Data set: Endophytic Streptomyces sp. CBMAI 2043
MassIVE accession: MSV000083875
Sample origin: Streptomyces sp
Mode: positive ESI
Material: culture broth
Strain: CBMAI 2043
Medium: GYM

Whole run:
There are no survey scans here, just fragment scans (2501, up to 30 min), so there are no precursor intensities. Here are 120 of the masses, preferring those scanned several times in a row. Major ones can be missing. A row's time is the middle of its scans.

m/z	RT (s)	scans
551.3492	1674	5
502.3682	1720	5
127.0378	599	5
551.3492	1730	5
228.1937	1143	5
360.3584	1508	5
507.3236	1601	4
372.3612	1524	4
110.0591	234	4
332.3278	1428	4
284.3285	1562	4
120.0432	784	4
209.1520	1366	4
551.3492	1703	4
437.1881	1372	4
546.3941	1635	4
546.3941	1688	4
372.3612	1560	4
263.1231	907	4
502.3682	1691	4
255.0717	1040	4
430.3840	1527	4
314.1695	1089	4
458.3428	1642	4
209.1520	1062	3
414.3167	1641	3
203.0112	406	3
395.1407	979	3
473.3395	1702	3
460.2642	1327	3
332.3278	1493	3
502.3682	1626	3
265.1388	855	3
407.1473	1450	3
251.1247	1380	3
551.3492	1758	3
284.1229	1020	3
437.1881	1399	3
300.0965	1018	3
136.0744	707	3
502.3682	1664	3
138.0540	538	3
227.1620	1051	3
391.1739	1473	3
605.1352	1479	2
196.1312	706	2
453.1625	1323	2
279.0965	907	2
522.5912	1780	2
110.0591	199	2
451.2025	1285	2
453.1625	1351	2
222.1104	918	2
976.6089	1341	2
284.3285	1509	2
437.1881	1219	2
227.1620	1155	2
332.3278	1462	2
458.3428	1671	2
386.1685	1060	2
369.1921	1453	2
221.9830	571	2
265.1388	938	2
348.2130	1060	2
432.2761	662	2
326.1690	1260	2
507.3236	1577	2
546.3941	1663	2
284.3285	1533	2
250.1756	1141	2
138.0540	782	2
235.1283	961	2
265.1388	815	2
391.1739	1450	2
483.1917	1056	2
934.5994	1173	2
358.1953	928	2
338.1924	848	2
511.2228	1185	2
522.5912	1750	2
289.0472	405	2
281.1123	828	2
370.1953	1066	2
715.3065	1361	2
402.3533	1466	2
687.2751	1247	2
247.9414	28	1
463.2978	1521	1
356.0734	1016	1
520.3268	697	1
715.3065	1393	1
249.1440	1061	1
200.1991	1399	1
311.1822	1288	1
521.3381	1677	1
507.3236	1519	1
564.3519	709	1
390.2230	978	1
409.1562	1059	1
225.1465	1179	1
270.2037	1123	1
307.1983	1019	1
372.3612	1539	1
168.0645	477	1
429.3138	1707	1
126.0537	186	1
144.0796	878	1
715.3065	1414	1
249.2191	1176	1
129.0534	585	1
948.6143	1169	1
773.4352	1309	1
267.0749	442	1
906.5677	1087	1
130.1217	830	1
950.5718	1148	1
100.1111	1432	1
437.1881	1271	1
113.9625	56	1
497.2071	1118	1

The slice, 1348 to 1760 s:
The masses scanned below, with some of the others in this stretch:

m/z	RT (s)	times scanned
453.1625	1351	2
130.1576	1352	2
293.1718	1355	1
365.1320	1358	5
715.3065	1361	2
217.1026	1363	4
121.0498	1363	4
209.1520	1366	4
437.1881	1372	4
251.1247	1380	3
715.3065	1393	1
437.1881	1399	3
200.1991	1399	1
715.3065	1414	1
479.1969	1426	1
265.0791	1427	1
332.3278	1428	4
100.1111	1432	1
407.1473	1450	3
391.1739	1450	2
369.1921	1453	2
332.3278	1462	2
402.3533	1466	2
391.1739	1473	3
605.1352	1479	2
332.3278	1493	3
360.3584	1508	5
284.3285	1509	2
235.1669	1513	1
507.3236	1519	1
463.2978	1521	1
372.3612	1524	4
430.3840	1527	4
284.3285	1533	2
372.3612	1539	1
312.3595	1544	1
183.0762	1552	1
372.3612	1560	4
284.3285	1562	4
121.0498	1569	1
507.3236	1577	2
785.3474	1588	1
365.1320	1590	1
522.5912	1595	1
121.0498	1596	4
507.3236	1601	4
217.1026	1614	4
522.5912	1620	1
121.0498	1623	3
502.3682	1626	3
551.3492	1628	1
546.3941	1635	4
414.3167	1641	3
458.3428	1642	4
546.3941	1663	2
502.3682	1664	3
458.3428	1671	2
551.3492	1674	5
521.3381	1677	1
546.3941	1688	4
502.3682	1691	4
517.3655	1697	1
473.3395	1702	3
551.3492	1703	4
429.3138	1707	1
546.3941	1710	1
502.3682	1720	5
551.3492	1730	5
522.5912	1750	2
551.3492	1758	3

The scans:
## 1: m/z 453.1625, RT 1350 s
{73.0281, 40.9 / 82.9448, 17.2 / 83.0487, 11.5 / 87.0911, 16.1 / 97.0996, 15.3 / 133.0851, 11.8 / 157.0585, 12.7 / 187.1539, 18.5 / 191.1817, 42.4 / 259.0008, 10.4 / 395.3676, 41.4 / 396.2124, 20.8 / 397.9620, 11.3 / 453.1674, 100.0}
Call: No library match. No confident formula. By mass alone: 87.0911 C4H11N2+, 73.0281 C3H5O2+.

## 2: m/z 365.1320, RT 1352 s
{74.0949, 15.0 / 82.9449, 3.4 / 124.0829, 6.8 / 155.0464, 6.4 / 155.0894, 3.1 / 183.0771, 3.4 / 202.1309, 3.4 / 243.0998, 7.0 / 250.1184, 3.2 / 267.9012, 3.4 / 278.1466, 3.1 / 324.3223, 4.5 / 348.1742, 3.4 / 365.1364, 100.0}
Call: Tentative composition C18H25N2O2S2+. This scan alone may not settle the call.

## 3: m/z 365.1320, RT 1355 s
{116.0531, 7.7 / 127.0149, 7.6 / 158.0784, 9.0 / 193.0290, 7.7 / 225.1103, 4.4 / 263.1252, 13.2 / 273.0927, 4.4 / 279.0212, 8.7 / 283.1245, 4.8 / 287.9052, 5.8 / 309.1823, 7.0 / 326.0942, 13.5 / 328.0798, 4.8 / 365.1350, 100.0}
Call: Tentative composition C18H25N2O2S2+. This scan alone may not settle the call.

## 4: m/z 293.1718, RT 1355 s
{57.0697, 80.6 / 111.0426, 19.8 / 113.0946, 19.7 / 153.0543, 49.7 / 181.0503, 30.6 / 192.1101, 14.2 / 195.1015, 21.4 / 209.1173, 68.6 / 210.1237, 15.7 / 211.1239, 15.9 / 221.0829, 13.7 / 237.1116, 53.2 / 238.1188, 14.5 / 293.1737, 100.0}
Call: Tentative composition C17H25O4+. This scan alone may not settle the call.
Chance of each structure for C17H24O4 [M+H]+: 2-(2-ethylhexoxy)-5-methoxyterephthalaldehyde, CCCCC(CC)COc1cc(C=O)c(OC)cc1C=O, p=0.10; none of these, p=0.90
Annotated peaks: 57.0697 C4H9+; 153.0543 C8H9O3+ (C9H16O lost); 181.0503 C9H9O4+ (C8H16 lost); 195.1015 C11H15O3+ (C6H10O lost); 209.1173 C12H17O3+ (C5H8O lost); 237.1116 C13H17O4+ (C4H8 lost); 238.1188 C13H18O4+•; 293.1737 C17H25O4+ precursor

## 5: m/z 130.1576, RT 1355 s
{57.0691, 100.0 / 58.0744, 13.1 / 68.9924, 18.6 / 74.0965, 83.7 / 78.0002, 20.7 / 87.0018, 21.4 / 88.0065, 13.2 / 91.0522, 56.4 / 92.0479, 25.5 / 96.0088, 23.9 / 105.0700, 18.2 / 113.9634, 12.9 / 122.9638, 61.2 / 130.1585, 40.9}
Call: Tentative composition C8H20N+. Some main peaks are unassigned, so the spectrum may be mixed.

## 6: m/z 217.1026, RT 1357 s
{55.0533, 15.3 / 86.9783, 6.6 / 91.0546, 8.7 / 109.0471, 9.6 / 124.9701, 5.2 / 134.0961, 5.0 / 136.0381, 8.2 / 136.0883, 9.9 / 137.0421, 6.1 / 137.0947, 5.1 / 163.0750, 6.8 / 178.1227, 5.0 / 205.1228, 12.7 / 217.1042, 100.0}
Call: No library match. No confident formula.

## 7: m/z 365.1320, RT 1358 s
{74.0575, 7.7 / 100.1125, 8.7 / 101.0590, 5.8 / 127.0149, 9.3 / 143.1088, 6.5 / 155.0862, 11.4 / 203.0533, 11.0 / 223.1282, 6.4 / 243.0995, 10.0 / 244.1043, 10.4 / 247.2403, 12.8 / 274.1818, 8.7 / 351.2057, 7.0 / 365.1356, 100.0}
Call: Tentative composition C18H25N2O2S2+. This scan alone may not settle the call.

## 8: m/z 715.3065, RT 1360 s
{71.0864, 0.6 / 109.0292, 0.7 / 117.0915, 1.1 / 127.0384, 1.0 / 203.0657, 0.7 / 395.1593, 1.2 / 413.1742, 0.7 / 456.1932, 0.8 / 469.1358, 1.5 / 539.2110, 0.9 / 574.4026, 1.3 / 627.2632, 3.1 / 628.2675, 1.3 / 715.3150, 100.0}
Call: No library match. No confident formula. By mass alone: 117.0915 C6H13O2+.

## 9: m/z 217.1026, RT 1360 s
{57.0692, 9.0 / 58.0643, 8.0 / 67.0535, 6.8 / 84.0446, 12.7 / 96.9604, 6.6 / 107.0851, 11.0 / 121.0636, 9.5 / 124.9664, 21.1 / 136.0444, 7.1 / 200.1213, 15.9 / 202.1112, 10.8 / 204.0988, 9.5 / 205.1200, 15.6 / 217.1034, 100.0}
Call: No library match. No confident formula. By mass alone: 107.0851 C8H11+, 84.0446 C4H6NO+, 67.0535 C5H7+, 57.0692 C4H9+. Often a marker: 84.0446 (glutamate or glutamine fragment); isomers are possible.

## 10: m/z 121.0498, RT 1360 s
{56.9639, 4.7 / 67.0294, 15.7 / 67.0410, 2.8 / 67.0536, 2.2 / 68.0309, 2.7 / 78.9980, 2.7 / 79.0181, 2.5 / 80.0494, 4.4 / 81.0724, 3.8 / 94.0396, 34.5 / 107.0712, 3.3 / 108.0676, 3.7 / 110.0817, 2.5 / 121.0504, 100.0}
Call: Tentatively Purine, c1ncc2nc[nH]c2n1 (C5H4N4, [M+H]+). This scan alone may not settle the call.
Chance of each structure for C5H4N4 [M+H]+: Purine, c1ncc2nc[nH]c2n1, p=0.52; 2,4,7,8-tetrazabicyclo[4.2.1]nona-1(8),2,4,6(9)-tetraene, C1=NC=Nc2cc1[nH]n2, p=0.10; 2-(1H-azirin-2-yl)-1,3,5-triazine, C1=C(c2ncncn2)N1, p=0.03; none of these, p=0.35
Annotated peaks: 67.0294 C3H3N2+ (C2H2N2 lost); 94.0396 C4H4N3+ (HCN lost); 121.0504 C5H5N4+ precursor

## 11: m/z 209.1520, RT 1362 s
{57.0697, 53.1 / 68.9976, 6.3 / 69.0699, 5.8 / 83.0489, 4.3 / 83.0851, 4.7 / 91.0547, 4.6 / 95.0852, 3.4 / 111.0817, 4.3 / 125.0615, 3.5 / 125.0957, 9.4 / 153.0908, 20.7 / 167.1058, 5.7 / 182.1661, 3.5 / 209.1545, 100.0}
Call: Ion C13H21O2+, likely [M+H]+ of C13H20O2; structure open.
Annotated peaks: 57.0697 C4H9+ (C9H12O2 lost); 68.9976 C3HO2+ (C10H20 lost); 69.0699 C5H9+ (C8H12O2 lost); 83.0489 C5H7O+ (C8H14O lost); 83.0851 C6H11+ (C7H10O2 lost); 91.0547 C7H7+ (C6H14O2 lost); 95.0852 C7H11+ (C6H10O2 lost); 125.0957 C8H13O+ (C5H8O lost); 153.0908 C9H13O2+ (C4H8 lost); 167.1058 C10H15O2+ (C3H6 lost); 209.1545 C13H21O2+ precursor

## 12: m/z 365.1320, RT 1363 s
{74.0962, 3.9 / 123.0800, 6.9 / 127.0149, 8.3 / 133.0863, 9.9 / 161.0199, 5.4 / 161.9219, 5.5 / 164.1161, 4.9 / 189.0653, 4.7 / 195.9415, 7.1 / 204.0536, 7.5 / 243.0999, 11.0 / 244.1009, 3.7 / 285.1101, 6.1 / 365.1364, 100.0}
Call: Tentative composition C18H25N2O2S2+. This scan alone may not settle the call.

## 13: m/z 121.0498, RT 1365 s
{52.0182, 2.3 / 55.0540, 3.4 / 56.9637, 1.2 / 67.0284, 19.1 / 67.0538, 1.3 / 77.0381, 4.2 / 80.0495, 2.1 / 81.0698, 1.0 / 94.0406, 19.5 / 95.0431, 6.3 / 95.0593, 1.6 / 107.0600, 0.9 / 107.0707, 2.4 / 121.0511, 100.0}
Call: Tentatively Purine, c1ncc2nc[nH]c2n1 (C5H4N4, [M+H]+). This scan alone may not settle the call.
Chance of each structure for C5H4N4 [M+H]+: Purine, c1ncc2nc[nH]c2n1, p=0.52; 2,4,7,8-tetrazabicyclo[4.2.1]nona-1(8),2,4,6(9)-tetraene, C1=NC=Nc2cc1[nH]n2, p=0.10; 2-(1H-azirin-2-yl)-1,3,5-triazine, C1=C(c2ncncn2)N1, p=0.03; none of these, p=0.35
Annotated peaks: 52.0182 C3H2N+ (C2H3N3 lost); 67.0284 C3H3N2+ (C2H2N2 lost); 94.0406 C4H4N3+ (HCN lost); 121.0511 C5H5N4+ precursor

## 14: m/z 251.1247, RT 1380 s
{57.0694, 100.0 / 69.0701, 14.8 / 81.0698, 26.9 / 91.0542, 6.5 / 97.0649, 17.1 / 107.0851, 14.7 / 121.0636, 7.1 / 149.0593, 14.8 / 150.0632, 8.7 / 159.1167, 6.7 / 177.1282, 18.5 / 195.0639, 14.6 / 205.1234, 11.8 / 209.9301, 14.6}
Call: Ion C14H19O4+, likely [M+H]+ of C14H18O4; structure open.
Chance of each structure for C14H18O4 [M+H]+: 3,6-ditert-butylfuro[3,2-b]furan-2,5-dione, CC(C)(C)C1=C2OC(=O)C(C(C)(C)C)=C2OC1=O, p=0.09; 1,4-ditert-butylfuro[3,4-c]furan-3,6-dione, CC(C)(C)C1=C2C(=O)OC(C(C)(C)C)=C2C(=O)O1, p=0.07; C=CC1(C)COC(=O)C12OC(C(C)CC)=CC2=O, p=0.06; none of these, p=0.78
Annotated peaks: 57.0694 C4H9+ (C10H10O4 lost); 69.0701 C5H9+ (C9H10O4 lost); 81.0698 C6H9+ (C8H10O4 lost); 91.0542 C7H7+ (C7H12O4 lost); 97.0649 C6H9O+ (C8H10O3 lost); 107.0851 C8H11+ (C6H8O4 lost); 149.0593 C9H9O2+ (C5H10O2 lost); 159.1167 C12H15+ (C2H4O4 lost); 177.1282 C12H17O+ (C2H2O3 lost)

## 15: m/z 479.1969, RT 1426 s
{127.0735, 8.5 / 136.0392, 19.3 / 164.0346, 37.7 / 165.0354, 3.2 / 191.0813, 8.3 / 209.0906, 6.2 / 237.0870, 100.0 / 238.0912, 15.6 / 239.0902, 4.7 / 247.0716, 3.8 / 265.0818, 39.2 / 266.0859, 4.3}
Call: [M+H]+ of C23H30N2O9; a weak lead is Antimycin A6a, CCC1C(=O)OC(C)C(NC(=O)c2cccc(NC=O)c2O)C(=O)OC(C)C1OC(=O)C(C)C or something close to it. Class: Benzene and substituted derivatives.
Chance of each structure for C23H30N2O9 [M+H]+: Antimycin A6a, CCC1C(=O)OC(C)C(NC(=O)c2cccc(NC=O)c2O)C(=O)OC(C)C1OC(=O)C(C)C, p=0.19; CCCC(=O)OC1C(C)OC(=O)C(NC(=O)c2cccc(NC=O)c2O)C(C)OC(=O)C1CC, p=0.10; CC(C)CC(=O)OC1C(C)OC(=O)C(NC(=O)c2cccc(NC=O)c2O)C(C)OC(=O)C1C, p=0.04; CCC1C(=O)OC(C)C(NC(=O)c2cccc(NC=O)c2O)C(=O)OC(C)C1CCCC(=O)O, p=0.04; CCCCC1C(=O)OC(C)C(NC(=O)c2cccc(NC=O)c2O)C(=O)OC(C)C1OC(C)=O, p=0.03; none of these, p=0.60
Annotated peaks: 136.0392 C7H6NO2+; 164.0346 C8H6NO3+; 191.0813 C10H11N2O2+; 237.0870 C11H13N2O4+; 239.0902 C12H15O5+; 265.0818 C12H13N2O5+

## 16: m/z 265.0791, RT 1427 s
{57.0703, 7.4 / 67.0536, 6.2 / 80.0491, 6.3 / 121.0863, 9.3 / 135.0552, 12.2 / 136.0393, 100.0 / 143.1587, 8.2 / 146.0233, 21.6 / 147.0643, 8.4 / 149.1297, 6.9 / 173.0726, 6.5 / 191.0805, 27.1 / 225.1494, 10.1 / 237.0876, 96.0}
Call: Tentative composition C12H13N2O5+.
Annotated peaks: 57.0703 C4H9+; 67.0536 C5H7+ (C7H6N2O5 lost); 80.0491 C5H6N+ (C7H7NO5 lost); 135.0552 C7H7N2O+ (C5H6O4 lost); 136.0393 C7H6NO2+ (C5H7NO3 lost); 191.0805 C10H11N2O2+ (C2H2O3 lost); 237.0876 C11H13N2O4+ (CO lost)

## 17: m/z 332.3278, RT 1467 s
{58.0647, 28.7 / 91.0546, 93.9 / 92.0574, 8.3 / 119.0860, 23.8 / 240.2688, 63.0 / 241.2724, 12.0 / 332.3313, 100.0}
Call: Benzyl-dimethyl-tetradecylammonium, CCCCCCCCCCCCCC[N+](C)(C)Cc1ccccc1 or a close isomer (C23H42N, [M]+). Class: Benzene and substituted derivatives.
Annotated peaks: 58.0647 C3H8N+; 91.0546 C7H7+; 119.0860 C9H11+; 240.2688 C16H34N+ (C7H8 lost); 332.3313 C23H42N+ precursor

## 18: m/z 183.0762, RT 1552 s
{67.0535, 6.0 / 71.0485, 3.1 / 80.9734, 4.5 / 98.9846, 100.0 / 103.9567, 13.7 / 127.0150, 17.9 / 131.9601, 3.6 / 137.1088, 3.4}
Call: [M+H]+ of C6H15O4P; a weak lead is Triethyl phosphate, CCOP(=O)(OCC)OCC or something close to it.
Chance of each structure for C6H15O4P [M+H]+: Triethyl phosphate, CCOP(=O)(OCC)OCC, p=0.36; none of these, p=0.64
Annotated peaks: 67.0535 C5H7+; 80.9734 H2O3P+ (C6H14O lost); 98.9846 H4O4P+ (C6H12 lost); 127.0150 C2H8O4P+ (C4H8 lost)

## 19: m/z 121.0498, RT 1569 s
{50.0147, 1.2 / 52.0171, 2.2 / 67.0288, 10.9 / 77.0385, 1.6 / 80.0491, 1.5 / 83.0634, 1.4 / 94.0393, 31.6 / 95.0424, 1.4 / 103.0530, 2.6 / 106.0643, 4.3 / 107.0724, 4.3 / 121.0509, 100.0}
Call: Tentatively Purine, c1ncc2nc[nH]c2n1 (C5H4N4, [M+H]+). This scan alone may not settle the call.
Chance of each structure for C5H4N4 [M+H]+: Purine, c1ncc2nc[nH]c2n1, p=0.52; 2,4,7,8-tetrazabicyclo[4.2.1]nona-1(8),2,4,6(9)-tetraene, C1=NC=Nc2cc1[nH]n2, p=0.10; 2-(1H-azirin-2-yl)-1,3,5-triazine, C1=C(c2ncncn2)N1, p=0.03; none of these, p=0.35
Annotated peaks: 67.0288 C3H3N2+ (C2H2N2 lost); 94.0393 C4H4N3+ (HCN lost); 121.0509 C5H5N4+ precursor

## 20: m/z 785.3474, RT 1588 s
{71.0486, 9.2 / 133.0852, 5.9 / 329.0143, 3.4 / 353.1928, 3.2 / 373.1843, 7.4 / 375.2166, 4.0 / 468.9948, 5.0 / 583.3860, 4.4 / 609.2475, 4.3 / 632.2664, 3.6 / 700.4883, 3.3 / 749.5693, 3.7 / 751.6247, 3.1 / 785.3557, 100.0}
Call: Tentative composition C36H58NaO17+. This scan alone may not settle the call.
Chance of each structure for C36H58O17 [M+Na]+: CC(C)C(=O)OCC1(OC2OC(CO)C(OC(=O)C(C)C)C(OC(=O)C(C)C)C2OC(=O)C(C)C)OC(CO)C(OC(=O)C(C)C)C1OC(=O)C(C)C, p=0.17; CCCC(=O)OCC1(OC2OC(CO)C(OC(=O)CCC)C(OC(=O)CCC)C2OC(=O)CCC)OC(CO)C(OC(=O)CCC)C1OC(=O)CCC, p=0.07; none of these, p=0.76
Annotated peaks: 71.0486 C4H7O+; 133.0852 C6H13O3+; 329.0143 C12H9O11+; 353.1928 C17H30NaO6+; 375.2166 C22H31O5+; 583.3860 C32H55O9+; 785.3557 C36H58NaO17+ precursor

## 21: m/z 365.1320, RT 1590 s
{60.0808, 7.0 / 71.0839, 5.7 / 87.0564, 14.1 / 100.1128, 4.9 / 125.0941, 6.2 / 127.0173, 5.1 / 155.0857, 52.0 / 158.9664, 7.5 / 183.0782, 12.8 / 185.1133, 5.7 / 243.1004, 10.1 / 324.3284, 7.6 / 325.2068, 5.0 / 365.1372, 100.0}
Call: Tentative composition C20H22NaO5+. This scan alone may not settle the call.
Annotated peaks: 125.0941 C6H14NaO+; 155.0857 C12H11+; 183.0782 C11H12NaO+ (C9H10O4 lost); 243.1004 C15H15O3+ (C5H7NaO2 lost); 365.1372 C20H22NaO5+ precursor

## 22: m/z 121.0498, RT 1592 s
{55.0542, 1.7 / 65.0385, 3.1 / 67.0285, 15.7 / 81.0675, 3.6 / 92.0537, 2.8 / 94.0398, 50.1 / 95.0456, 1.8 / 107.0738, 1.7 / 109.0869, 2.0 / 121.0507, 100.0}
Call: Tentatively Purine, c1ncc2nc[nH]c2n1 (C5H4N4, [M+H]+).
Chance of each structure for C5H4N4 [M+H]+: Purine, c1ncc2nc[nH]c2n1, p=0.67; 2,4,7,8-tetrazabicyclo[4.2.1]nona-1(8),2,4,6(9)-tetraene, C1=NC=Nc2cc1[nH]n2, p=0.03; none of these, p=0.30
Annotated peaks: 67.0285 C3H3N2+ (C2H2N2 lost); 94.0398 C4H4N3+ (HCN lost); 121.0507 C5H5N4+ precursor

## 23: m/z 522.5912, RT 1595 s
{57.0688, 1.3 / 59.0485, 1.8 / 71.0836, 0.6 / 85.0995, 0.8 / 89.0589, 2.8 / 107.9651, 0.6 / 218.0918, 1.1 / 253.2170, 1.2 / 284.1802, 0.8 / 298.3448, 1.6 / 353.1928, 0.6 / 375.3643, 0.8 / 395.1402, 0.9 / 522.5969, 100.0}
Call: Tentative composition C36H76N+.

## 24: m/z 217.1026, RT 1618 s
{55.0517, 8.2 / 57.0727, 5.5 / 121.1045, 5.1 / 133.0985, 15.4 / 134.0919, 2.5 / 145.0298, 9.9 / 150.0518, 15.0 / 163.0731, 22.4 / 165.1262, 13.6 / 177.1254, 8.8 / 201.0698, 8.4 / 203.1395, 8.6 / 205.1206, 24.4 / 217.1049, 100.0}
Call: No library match. No confident formula. Precursor loses 3 H2O to 163.0731, C6H10O5 to 55.0517.

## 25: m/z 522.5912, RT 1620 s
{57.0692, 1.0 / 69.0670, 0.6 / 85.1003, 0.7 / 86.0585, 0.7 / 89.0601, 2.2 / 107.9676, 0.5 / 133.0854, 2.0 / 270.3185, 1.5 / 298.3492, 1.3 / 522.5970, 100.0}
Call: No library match. No confident formula. By mass alone: 89.0601 C4H9O2+, 85.1003 C6H13+, 57.0692 C4H9+. Often a marker: 89.0601 (polyethylene glycol unit); isomers are possible.

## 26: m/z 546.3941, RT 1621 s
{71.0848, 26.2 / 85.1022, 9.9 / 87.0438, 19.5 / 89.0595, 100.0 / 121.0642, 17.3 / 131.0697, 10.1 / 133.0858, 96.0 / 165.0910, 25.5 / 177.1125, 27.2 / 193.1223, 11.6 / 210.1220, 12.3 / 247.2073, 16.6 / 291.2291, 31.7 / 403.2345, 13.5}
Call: [M+NH4]+ of C29H52O8; a weak lead is CCCCCCCCCc1ccc(OCCOCCOCCOCCOCCOCCOCCO)cc1 or something close to it.
Chance of each structure for C29H52O8 [M+NH4]+: CCCCCCCCCc1ccc(OCCOCCOCCOCCOCCOCCOCCO)cc1, p=0.22; CCCCCCC(C)(C)c1ccc(OCCOCCOCCOCCOCCOCCOCCO)cc1, p=0.18; none of these, p=0.60
Annotated peaks: 71.0848 C5H11+; 87.0438 C4H7O2+; 121.0642 C8H9O+; 131.0697 C6H11O3+; 165.0910 C10H13O2+; 193.1223 C12H17O2+; 403.2345 C20H35O8+ (C9H21N lost)

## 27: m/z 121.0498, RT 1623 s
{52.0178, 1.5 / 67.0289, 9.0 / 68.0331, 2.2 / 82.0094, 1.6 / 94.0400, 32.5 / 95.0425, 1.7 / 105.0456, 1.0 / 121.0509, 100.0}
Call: [M+H]+ of C5H4N4, probably Purine, c1ncc2nc[nH]c2n1.
Chance of each structure for C5H4N4 [M+H]+: Purine, c1ncc2nc[nH]c2n1, p=0.85; none of these, p=0.15
Annotated peaks: 52.0178 C3H2N+ (C2H3N3 lost); 67.0289 C3H3N2+ (C2H2N2 lost); 94.0400 C4H4N3+ (HCN lost); 121.0509 C5H5N4+ precursor

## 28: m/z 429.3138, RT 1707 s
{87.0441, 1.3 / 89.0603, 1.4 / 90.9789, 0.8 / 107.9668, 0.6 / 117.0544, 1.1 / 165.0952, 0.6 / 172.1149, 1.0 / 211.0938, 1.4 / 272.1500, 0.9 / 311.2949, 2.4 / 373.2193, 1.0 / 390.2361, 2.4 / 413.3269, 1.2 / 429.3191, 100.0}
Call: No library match. No confident formula. By mass alone: 117.0544 C5H9O3+, 89.0603 C4H9O2+, 87.0441 C4H7O2+. Often a marker: 89.0603 (polyethylene glycol unit); isomers are possible.

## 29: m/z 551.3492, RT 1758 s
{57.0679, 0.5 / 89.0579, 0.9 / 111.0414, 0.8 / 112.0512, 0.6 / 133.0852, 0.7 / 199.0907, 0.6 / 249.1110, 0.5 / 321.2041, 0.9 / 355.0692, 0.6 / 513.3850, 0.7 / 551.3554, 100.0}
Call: Tentative composition C29H52NaO8+. This ion alone may not settle the call.
Annotated peaks: 111.0414 C4H8NaO2+; 249.1110 C14H17O4+; 551.3554 C29H52NaO8+ precursor

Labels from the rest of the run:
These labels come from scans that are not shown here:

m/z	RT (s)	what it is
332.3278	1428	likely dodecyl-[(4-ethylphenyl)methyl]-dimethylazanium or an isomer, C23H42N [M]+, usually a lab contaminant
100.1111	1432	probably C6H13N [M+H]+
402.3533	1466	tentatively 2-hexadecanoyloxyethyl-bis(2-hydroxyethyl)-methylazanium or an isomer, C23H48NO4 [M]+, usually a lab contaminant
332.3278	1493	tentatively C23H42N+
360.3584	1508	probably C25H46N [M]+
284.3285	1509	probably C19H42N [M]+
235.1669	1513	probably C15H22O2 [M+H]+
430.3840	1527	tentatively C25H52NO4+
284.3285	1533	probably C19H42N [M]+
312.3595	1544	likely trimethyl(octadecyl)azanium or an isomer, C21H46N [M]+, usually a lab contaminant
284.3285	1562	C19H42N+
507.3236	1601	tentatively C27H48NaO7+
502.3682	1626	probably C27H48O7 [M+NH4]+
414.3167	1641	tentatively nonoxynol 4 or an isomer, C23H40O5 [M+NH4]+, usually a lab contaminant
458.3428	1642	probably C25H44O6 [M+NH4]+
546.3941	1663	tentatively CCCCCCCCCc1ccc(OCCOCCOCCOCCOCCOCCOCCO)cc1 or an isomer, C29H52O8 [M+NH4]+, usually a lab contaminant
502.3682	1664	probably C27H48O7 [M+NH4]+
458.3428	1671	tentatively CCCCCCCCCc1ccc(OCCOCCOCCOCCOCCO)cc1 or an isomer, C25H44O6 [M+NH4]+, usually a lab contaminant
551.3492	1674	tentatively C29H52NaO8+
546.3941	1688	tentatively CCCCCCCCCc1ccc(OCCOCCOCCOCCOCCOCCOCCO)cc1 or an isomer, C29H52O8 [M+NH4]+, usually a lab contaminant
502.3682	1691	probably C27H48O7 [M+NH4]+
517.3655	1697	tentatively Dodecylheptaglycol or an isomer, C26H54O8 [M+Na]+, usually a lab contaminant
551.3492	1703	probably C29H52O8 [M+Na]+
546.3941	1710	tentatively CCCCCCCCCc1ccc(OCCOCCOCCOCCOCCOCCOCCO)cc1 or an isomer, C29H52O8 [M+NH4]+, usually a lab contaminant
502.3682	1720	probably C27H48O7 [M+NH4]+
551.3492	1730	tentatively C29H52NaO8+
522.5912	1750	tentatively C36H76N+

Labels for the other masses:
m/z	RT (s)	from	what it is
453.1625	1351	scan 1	unknown
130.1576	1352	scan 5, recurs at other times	tentatively C8H20N+ (the spectrum may be mixed) (perhaps background, or a peak's tail)
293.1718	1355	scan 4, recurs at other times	tentatively C17H25O4+ (perhaps background, or a peak's tail)
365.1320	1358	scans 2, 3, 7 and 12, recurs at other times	tentatively C18H25N2O2S2+ (perhaps background, or a peak's tail)
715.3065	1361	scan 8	unknown
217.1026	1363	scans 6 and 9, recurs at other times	unknown (perhaps background, or a peak's tail)
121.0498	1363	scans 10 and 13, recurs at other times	tentatively Purine, C5H4N4 [M+H]+ (perhaps background, or a peak's tail)
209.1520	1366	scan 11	probably C13H20O2 [M+H]+
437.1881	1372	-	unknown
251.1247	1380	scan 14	probably C14H18O4 [M+H]+
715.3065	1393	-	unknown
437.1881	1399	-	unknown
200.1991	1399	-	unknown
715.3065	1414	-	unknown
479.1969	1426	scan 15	tentatively Antimycin A6a or an isomer, C23H30N2O9 [M+H]+
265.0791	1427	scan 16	tentatively C12H13N2O5+
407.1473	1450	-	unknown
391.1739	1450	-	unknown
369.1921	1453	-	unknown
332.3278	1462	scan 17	Benzyl-dimethyl-tetradecylammonium or an isomer, C23H42N [M]+, usually a lab contaminant
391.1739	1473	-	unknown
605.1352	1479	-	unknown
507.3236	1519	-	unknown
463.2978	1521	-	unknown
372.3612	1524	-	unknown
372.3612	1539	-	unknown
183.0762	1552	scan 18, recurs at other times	tentatively Triethyl phosphate or an isomer, C6H15O4P [M+H]+, usually a lab contaminant (perhaps background, or a peak's tail)
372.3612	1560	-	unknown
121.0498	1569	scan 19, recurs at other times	tentatively Purine, C5H4N4 [M+H]+ (perhaps background, or a peak's tail)
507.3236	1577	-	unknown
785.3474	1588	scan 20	tentatively C36H58NaO17+
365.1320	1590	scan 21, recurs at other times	tentatively C20H22NaO5+ (perhaps background, or a peak's tail)
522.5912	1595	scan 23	tentatively C36H76N+
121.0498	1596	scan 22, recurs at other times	tentatively Purine, C5H4N4 [M+H]+ (perhaps background, or a peak's tail)
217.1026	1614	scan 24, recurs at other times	unknown (perhaps background, or a peak's tail)
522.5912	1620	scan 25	unknown
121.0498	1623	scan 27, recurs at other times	likely Purine, C5H4N4 [M+H]+ (perhaps background, or a peak's tail)
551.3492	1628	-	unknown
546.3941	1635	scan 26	tentatively CCCCCCCCCc1ccc(OCCOCCOCCOCCOCCOCCOCCO)cc1 or an isomer, C29H52O8 [M+NH4]+, usually a lab contaminant
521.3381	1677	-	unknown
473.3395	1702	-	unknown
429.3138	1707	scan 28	unknown
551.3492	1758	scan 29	tentatively C29H52NaO8+